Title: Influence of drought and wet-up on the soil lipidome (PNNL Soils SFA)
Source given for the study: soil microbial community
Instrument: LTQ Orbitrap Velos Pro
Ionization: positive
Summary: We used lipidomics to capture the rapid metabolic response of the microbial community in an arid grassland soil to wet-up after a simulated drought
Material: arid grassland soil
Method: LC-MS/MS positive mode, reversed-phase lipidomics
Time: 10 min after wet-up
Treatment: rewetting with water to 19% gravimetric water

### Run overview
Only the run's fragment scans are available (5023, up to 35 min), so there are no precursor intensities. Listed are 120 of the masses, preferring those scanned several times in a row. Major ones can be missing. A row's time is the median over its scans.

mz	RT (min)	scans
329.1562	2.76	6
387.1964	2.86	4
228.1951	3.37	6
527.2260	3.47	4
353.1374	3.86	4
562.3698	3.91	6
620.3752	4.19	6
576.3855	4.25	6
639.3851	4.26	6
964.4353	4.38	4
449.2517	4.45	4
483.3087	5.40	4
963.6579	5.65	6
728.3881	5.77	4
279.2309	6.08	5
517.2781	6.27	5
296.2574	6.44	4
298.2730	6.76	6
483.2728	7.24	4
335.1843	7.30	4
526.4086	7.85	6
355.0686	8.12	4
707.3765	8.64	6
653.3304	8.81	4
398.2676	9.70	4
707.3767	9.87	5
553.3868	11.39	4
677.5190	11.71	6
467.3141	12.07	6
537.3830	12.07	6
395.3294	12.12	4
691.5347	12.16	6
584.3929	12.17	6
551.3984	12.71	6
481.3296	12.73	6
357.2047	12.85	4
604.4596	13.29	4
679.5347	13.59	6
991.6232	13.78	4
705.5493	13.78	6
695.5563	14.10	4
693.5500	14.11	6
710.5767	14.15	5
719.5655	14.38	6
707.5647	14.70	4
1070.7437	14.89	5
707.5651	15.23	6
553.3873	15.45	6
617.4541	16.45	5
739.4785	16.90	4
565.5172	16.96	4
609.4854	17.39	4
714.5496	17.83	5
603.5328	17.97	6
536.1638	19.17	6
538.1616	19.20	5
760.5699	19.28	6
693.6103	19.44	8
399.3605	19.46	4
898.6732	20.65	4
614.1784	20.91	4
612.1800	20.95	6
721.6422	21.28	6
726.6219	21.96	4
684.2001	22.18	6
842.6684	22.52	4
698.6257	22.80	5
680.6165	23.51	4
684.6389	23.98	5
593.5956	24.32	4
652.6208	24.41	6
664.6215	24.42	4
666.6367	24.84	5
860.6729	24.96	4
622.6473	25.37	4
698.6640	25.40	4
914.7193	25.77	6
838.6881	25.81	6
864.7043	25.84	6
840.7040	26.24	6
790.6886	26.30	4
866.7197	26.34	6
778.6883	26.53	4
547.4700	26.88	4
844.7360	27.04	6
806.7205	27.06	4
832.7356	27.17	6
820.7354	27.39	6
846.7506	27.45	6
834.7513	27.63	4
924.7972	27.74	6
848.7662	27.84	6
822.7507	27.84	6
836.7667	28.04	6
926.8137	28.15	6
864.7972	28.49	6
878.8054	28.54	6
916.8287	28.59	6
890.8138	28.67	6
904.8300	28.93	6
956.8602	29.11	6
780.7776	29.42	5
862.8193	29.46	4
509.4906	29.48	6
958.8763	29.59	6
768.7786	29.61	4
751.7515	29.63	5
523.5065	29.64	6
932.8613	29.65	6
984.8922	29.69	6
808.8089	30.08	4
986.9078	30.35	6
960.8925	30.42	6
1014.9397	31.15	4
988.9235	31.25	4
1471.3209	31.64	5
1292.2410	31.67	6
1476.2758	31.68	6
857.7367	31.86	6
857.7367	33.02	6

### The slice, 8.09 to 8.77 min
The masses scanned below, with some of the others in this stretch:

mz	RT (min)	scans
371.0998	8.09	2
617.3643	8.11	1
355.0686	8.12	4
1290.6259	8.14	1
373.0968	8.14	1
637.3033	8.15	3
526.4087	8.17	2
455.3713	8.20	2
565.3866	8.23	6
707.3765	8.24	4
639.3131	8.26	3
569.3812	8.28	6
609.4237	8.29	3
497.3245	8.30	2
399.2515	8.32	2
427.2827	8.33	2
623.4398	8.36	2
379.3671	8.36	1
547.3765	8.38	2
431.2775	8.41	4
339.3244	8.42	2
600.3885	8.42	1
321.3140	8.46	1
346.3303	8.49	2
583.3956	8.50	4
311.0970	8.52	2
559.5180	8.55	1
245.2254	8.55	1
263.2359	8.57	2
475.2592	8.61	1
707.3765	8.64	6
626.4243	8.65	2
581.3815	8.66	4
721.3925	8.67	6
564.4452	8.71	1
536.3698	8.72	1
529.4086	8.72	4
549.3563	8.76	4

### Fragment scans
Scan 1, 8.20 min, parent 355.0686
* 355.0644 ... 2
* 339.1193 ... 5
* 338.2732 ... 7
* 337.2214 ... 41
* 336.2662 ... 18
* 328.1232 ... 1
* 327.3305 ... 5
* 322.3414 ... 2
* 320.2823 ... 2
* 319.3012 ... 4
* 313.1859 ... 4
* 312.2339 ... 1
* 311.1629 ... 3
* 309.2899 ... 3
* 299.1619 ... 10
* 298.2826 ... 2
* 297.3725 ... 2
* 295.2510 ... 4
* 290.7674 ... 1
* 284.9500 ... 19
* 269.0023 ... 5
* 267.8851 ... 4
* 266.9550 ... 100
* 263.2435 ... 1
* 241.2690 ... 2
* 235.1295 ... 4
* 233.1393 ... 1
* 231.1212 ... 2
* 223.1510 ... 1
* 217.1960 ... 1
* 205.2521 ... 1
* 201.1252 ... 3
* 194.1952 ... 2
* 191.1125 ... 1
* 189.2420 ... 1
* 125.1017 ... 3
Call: Reads as siloxane background ion. This scan alone may not settle the call.

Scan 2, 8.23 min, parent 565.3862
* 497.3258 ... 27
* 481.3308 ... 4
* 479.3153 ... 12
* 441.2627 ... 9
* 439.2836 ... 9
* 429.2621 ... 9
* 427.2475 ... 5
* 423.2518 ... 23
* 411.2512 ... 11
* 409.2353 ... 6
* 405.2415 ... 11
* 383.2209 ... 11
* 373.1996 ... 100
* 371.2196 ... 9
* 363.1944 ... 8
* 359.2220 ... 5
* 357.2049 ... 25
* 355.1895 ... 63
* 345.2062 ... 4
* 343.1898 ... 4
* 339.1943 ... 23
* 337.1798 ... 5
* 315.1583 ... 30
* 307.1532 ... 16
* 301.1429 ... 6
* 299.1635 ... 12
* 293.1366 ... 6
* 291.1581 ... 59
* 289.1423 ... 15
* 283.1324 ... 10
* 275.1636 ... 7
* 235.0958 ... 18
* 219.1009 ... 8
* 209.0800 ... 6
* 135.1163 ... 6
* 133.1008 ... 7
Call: Ion formula probably C36H53O5+.
Fragment ions: 497.3258: C31H45O5+ (loss of C5H8) | 481.3308: C31H45O4+ (loss of C5H8O) | 479.3153: C31H43O4+ (loss of C5H10O) | 441.2627: C27H37O5+ | 439.2836: C28H39O4+ | 429.2621: C26H37O5+ | 427.2475: C26H35O5+ | 423.2518: C27H35O4+ | 411.2512: C26H35O4+ | 409.2353: C26H33O4+ | 405.2415: C27H33O3+ | 383.2209: C24H31O4+ | 373.1996: C22H29O5+ | 371.2196: C23H31O4+ | 363.1944: C24H27O3+ | 359.2220: C22H31O4+ | 357.2049: C22H29O4+ | 355.1895: C22H27O4+ | 339.1943: C22H27O3+ | 337.1798: C22H25O3+ | 315.1583: C19H23O4+ | 307.1532: C17H23O5+ | 301.1429: C18H21O4+ | 299.1635: C19H23O3+ | 293.1366: C16H21O5+ | 291.1581: C17H23O4+ | 289.1423: C17H21O4+ | 283.1324: C18H19O3+ | 275.1636: C17H23O3+ | 235.0958: C13H15O4+ | 219.1009: C13H15O3+ | 209.0800: C11H13O4+ | 135.1163: C10H15+ | 133.1008: C10H13+

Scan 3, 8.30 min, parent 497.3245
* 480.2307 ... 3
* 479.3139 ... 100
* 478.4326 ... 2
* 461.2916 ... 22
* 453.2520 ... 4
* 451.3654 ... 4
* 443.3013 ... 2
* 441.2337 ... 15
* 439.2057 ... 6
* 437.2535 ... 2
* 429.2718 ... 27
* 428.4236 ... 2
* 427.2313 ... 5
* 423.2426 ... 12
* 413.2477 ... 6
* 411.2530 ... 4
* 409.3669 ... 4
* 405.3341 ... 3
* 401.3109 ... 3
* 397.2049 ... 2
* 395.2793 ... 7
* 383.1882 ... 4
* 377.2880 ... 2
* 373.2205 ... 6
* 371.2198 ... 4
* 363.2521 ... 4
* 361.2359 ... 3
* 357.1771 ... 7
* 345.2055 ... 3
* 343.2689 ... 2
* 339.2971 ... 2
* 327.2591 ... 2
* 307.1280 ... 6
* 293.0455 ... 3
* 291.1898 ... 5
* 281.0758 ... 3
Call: Ion formula probably C31H45O5+.
Fragment ions: 479.3139: C31H43O4+ (loss of H2O) | 413.2477: C29H33O2+ | 411.2530: C26H35O4+ (loss of C5H10O) | 395.2793: C23H39O5+

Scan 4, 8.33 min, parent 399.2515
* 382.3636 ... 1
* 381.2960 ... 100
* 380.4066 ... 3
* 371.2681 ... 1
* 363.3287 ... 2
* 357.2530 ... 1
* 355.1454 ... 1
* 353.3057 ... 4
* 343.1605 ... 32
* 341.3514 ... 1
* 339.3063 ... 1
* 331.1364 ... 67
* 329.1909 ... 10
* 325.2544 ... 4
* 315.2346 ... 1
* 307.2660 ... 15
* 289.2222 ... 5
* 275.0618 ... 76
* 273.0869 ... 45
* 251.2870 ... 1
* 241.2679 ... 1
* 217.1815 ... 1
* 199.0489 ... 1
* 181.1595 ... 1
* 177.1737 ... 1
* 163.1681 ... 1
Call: The ion is C25H35O4+. This scan alone may not settle the call. Some main peaks are unassigned, so the spectrum may be mixed.

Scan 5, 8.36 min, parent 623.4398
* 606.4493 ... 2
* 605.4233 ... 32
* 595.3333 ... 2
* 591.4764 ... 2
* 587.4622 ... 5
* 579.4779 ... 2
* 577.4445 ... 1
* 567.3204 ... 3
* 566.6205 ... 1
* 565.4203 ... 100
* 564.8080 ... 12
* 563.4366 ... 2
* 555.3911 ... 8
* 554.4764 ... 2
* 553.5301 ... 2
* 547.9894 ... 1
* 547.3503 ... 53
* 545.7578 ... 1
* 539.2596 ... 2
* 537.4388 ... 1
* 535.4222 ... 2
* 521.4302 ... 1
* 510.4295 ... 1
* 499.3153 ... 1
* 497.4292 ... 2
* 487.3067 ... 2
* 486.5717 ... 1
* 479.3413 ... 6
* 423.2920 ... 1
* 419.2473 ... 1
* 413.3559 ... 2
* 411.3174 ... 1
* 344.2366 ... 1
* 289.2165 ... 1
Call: Ion formula probably C38H59N2O5+.

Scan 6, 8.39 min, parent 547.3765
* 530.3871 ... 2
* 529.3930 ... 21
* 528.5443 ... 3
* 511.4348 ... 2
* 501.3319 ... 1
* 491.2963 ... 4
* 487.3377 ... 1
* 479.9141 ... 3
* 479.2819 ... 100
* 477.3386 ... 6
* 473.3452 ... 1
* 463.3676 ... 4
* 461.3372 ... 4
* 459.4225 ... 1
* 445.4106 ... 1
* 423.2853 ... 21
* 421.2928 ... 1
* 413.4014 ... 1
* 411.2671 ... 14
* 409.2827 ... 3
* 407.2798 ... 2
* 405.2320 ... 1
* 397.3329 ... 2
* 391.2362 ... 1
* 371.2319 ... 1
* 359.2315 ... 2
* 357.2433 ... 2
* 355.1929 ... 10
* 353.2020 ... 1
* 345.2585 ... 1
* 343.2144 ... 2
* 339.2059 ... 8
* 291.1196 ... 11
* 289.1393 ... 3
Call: Ion formula probably C36H51O4+. This ion alone may not settle the call. Some main peaks are unassigned, so the spectrum may be mixed.

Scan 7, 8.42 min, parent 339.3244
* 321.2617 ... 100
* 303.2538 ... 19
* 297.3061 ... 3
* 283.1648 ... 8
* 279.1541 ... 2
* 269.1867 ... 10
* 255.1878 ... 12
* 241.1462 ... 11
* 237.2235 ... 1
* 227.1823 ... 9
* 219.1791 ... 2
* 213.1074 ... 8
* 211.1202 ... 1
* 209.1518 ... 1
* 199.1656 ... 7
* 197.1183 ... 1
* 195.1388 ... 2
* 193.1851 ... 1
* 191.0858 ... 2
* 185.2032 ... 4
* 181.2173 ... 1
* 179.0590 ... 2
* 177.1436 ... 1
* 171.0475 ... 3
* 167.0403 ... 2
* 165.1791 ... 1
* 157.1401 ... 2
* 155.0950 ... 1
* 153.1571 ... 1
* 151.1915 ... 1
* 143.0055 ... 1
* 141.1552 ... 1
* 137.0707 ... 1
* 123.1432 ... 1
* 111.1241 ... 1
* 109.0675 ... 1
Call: Ion formula probably C22H43O2+. Some main peaks are unassigned, so the spectrum may be mixed.

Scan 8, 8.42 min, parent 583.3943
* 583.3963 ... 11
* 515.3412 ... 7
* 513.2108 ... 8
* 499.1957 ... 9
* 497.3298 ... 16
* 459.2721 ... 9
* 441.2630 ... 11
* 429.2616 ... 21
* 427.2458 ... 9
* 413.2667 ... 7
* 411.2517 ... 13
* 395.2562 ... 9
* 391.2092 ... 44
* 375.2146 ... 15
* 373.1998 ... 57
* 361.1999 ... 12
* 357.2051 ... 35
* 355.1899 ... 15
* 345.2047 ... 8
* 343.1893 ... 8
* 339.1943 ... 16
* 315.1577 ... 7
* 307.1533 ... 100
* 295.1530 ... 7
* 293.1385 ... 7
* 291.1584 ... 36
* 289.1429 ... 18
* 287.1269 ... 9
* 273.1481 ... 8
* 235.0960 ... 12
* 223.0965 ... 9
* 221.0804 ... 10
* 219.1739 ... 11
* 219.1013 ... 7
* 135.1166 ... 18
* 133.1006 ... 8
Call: Fragments with one fitting formula: 135.1166 C10H15+, 133.1006 C10H13+. Ranked ion formulas (unconfirmed): C36H55O6+, score 0.21. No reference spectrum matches.

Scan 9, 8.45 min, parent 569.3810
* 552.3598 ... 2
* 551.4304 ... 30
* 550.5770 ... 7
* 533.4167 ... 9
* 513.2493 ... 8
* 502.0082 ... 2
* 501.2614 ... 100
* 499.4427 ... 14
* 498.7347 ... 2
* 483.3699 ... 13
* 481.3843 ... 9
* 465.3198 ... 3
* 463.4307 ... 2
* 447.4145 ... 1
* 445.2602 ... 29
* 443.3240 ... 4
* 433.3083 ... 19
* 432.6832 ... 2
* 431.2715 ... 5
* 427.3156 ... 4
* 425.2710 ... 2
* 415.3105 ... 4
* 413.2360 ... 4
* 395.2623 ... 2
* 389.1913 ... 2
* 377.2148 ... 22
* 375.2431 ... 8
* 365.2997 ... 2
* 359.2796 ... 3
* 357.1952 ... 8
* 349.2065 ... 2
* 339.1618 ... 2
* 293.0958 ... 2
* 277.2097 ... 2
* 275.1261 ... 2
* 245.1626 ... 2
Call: The ion is C35H53O6+. This scan alone may not settle the call. Some main peaks are unassigned, so the spectrum may be mixed.

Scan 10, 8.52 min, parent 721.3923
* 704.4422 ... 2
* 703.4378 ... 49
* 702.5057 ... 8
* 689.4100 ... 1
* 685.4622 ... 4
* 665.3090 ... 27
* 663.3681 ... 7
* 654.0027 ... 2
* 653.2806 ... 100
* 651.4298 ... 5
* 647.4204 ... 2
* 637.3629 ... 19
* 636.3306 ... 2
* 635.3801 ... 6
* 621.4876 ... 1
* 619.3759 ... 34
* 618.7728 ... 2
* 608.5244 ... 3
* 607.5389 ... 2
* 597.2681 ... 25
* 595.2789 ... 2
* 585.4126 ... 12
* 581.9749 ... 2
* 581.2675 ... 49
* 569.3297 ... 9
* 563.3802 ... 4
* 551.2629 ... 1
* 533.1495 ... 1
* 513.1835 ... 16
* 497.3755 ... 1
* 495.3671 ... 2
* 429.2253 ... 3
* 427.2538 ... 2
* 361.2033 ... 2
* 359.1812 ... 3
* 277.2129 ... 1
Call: Ion formula probably C43H53N4O6+. Some main peaks are unassigned, so the spectrum may be mixed.

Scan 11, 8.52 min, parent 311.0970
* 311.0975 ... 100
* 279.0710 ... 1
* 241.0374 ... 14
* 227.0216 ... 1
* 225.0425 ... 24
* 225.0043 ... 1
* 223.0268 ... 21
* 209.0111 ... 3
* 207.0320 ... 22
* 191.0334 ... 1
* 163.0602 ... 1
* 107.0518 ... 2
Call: Reads as siloxane background ion.

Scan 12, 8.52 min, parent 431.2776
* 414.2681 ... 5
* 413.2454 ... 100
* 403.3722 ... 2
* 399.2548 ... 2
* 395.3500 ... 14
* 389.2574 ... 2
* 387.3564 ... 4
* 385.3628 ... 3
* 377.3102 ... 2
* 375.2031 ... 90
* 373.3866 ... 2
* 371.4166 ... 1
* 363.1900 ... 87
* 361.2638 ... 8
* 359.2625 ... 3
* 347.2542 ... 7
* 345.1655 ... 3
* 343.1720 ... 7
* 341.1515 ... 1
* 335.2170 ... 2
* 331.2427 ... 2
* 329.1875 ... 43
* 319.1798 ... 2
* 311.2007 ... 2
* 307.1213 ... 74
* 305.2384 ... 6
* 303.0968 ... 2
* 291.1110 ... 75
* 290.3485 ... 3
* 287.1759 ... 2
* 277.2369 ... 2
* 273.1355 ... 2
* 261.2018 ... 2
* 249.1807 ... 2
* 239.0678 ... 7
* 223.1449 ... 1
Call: The ion is C26H39O5+. This scan alone may not settle the call. Some main peaks are unassigned, so the spectrum may be mixed.

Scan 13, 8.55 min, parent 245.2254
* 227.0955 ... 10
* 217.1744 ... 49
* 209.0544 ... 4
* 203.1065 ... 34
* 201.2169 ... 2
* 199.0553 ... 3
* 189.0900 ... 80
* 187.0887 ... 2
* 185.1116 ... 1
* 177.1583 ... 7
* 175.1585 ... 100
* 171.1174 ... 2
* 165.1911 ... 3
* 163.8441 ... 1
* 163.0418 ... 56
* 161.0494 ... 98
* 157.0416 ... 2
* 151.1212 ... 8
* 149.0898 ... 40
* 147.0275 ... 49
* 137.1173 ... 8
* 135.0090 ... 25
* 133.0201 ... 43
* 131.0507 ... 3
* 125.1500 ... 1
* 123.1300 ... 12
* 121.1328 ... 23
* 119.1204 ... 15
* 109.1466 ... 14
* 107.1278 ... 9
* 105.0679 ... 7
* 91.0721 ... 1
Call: The ion is C18H29+. This scan alone may not settle the call. Some main peaks are unassigned, so the spectrum may be mixed.

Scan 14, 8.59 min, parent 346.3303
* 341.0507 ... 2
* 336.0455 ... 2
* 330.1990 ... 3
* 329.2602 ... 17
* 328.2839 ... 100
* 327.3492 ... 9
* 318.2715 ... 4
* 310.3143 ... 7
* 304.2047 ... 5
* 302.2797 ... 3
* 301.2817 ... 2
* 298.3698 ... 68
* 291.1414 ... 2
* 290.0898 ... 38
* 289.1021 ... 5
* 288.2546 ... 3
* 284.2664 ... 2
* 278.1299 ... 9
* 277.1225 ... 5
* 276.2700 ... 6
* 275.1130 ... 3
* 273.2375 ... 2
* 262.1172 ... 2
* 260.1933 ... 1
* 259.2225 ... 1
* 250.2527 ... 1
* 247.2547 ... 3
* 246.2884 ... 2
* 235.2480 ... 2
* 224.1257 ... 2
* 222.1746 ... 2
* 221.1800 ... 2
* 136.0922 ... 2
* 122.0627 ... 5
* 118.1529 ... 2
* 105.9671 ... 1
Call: Ion formula probably C20H44NO3+. Some main peaks are unassigned, so the spectrum may be mixed.

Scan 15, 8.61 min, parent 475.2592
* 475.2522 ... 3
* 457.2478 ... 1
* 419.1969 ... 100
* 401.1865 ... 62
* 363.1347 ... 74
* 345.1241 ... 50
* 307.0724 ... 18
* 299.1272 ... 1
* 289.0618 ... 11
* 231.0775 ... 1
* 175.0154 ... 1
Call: Neutral losses: C4H8 to 419.1969. Ranked ion formulas (unconfirmed): C27H40O5P+, score 0.52. If right, neutral C27H39O5P, [M+H]+. Assuming C27H40O5P+: fragment formulas: 419.1969 C23H32O5P+, 401.1865 C23H30O4P+, 363.1347 C19H24O5P+, 345.1241 C19H22O4P+, 307.0724 C15H16O5P+, 289.0618 C15H14O4P+. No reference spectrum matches.

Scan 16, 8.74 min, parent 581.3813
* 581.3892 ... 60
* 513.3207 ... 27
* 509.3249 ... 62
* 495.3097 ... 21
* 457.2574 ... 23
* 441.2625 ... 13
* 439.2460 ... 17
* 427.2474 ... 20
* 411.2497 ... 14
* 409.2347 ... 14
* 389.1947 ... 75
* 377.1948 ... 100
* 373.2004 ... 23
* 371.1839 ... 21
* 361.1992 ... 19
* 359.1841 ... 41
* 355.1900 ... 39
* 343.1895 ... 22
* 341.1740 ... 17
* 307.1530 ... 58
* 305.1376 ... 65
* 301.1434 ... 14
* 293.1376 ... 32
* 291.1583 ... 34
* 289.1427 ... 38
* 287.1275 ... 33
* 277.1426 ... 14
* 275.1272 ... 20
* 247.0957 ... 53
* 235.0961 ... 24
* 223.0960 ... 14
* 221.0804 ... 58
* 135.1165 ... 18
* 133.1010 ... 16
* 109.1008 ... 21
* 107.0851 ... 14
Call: Neutral losses: C5H8 to 513.3207. Ranked ion formulas (unconfirmed): C36H53O6+, score 0.78. Assuming C36H53O6+: assigned ions: 513.3207 C31H45O6+, 509.3249 C32H45O5+, 495.3097 C31H43O5+, 457.2574 C27H37O6+, 441.2625 C27H37O5+, 439.2460 C27H35O5+, 427.2474 C26H35O5+, 411.2497 C26H35O4+, 409.2347 C26H33O4+, 389.1947 C22H29O6+, 377.1948 C21H29O6+, 373.2004 C22H29O5+, 371.1839 C22H27O5+, 361.1992 C21H29O5+, 359.1841 C21H27O5+, 355.1900 C22H27O4+, 343.1895 C21H27O4+, 341.1740 C21H25O4+, 307.1530 C17H23O5+, 305.1376 C17H21O5+, 301.1434 C18H21O4+, 293.1376 C16H21O5+, 291.1583 C17H23O4+, 289.1427 C17H21O4+, 287.1275 C17H19O4+, 277.1426 C16H21O4+, 275.1272 C16H19O4+, 247.0957 C14H15O4+, 235.0961 C13H15O4+, 223.0960 C12H15O4+, 221.0804 C12H13O4+, 135.1165 C10H15+, 133.1010 C10H13+, 109.1008 C8H13+, 107.0851 C8H11+. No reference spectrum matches.

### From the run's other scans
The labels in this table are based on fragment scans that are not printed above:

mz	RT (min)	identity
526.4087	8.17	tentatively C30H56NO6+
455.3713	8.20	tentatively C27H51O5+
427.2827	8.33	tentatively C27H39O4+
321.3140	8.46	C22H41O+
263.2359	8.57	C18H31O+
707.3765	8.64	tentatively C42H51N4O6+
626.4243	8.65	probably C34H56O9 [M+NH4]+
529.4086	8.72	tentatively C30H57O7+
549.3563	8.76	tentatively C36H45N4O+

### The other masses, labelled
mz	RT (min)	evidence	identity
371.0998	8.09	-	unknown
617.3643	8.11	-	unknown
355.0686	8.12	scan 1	probably a siloxane background ion
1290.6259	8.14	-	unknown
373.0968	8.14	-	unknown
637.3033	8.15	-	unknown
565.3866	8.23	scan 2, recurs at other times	tentatively C36H53O5+ (perhaps background, or a peak's tail)
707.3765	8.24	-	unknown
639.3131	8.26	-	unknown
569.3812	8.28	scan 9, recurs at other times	probably C35H53O6+ (the spectrum may be mixed) (perhaps background, or a peak's tail)
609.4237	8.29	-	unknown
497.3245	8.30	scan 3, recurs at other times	tentatively C31H45O5+ (perhaps background, or a peak's tail)
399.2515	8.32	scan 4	probably C25H35O4+ (the spectrum may be mixed)
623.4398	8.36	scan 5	tentatively C38H59N2O5+
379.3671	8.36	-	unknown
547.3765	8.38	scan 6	tentatively C36H51O4+ (the spectrum may be mixed)
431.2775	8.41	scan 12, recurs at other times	probably C26H39O5+ (the spectrum may be mixed) (perhaps background, or a peak's tail)
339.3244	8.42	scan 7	tentatively C22H43O2+ (the spectrum may be mixed)
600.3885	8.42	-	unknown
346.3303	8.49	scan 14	tentatively C20H44NO3+ (the spectrum may be mixed)
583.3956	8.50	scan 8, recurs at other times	unknown (perhaps background, or a peak's tail)
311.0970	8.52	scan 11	probably a siloxane background ion
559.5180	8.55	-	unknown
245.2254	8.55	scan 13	probably C18H29+ (the spectrum may be mixed)
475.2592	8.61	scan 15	unknown
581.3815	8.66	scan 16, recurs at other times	unknown (perhaps background, or a peak's tail)
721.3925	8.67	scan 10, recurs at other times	tentatively C43H53N4O6+ (the spectrum may be mixed) (perhaps background, or a peak's tail)
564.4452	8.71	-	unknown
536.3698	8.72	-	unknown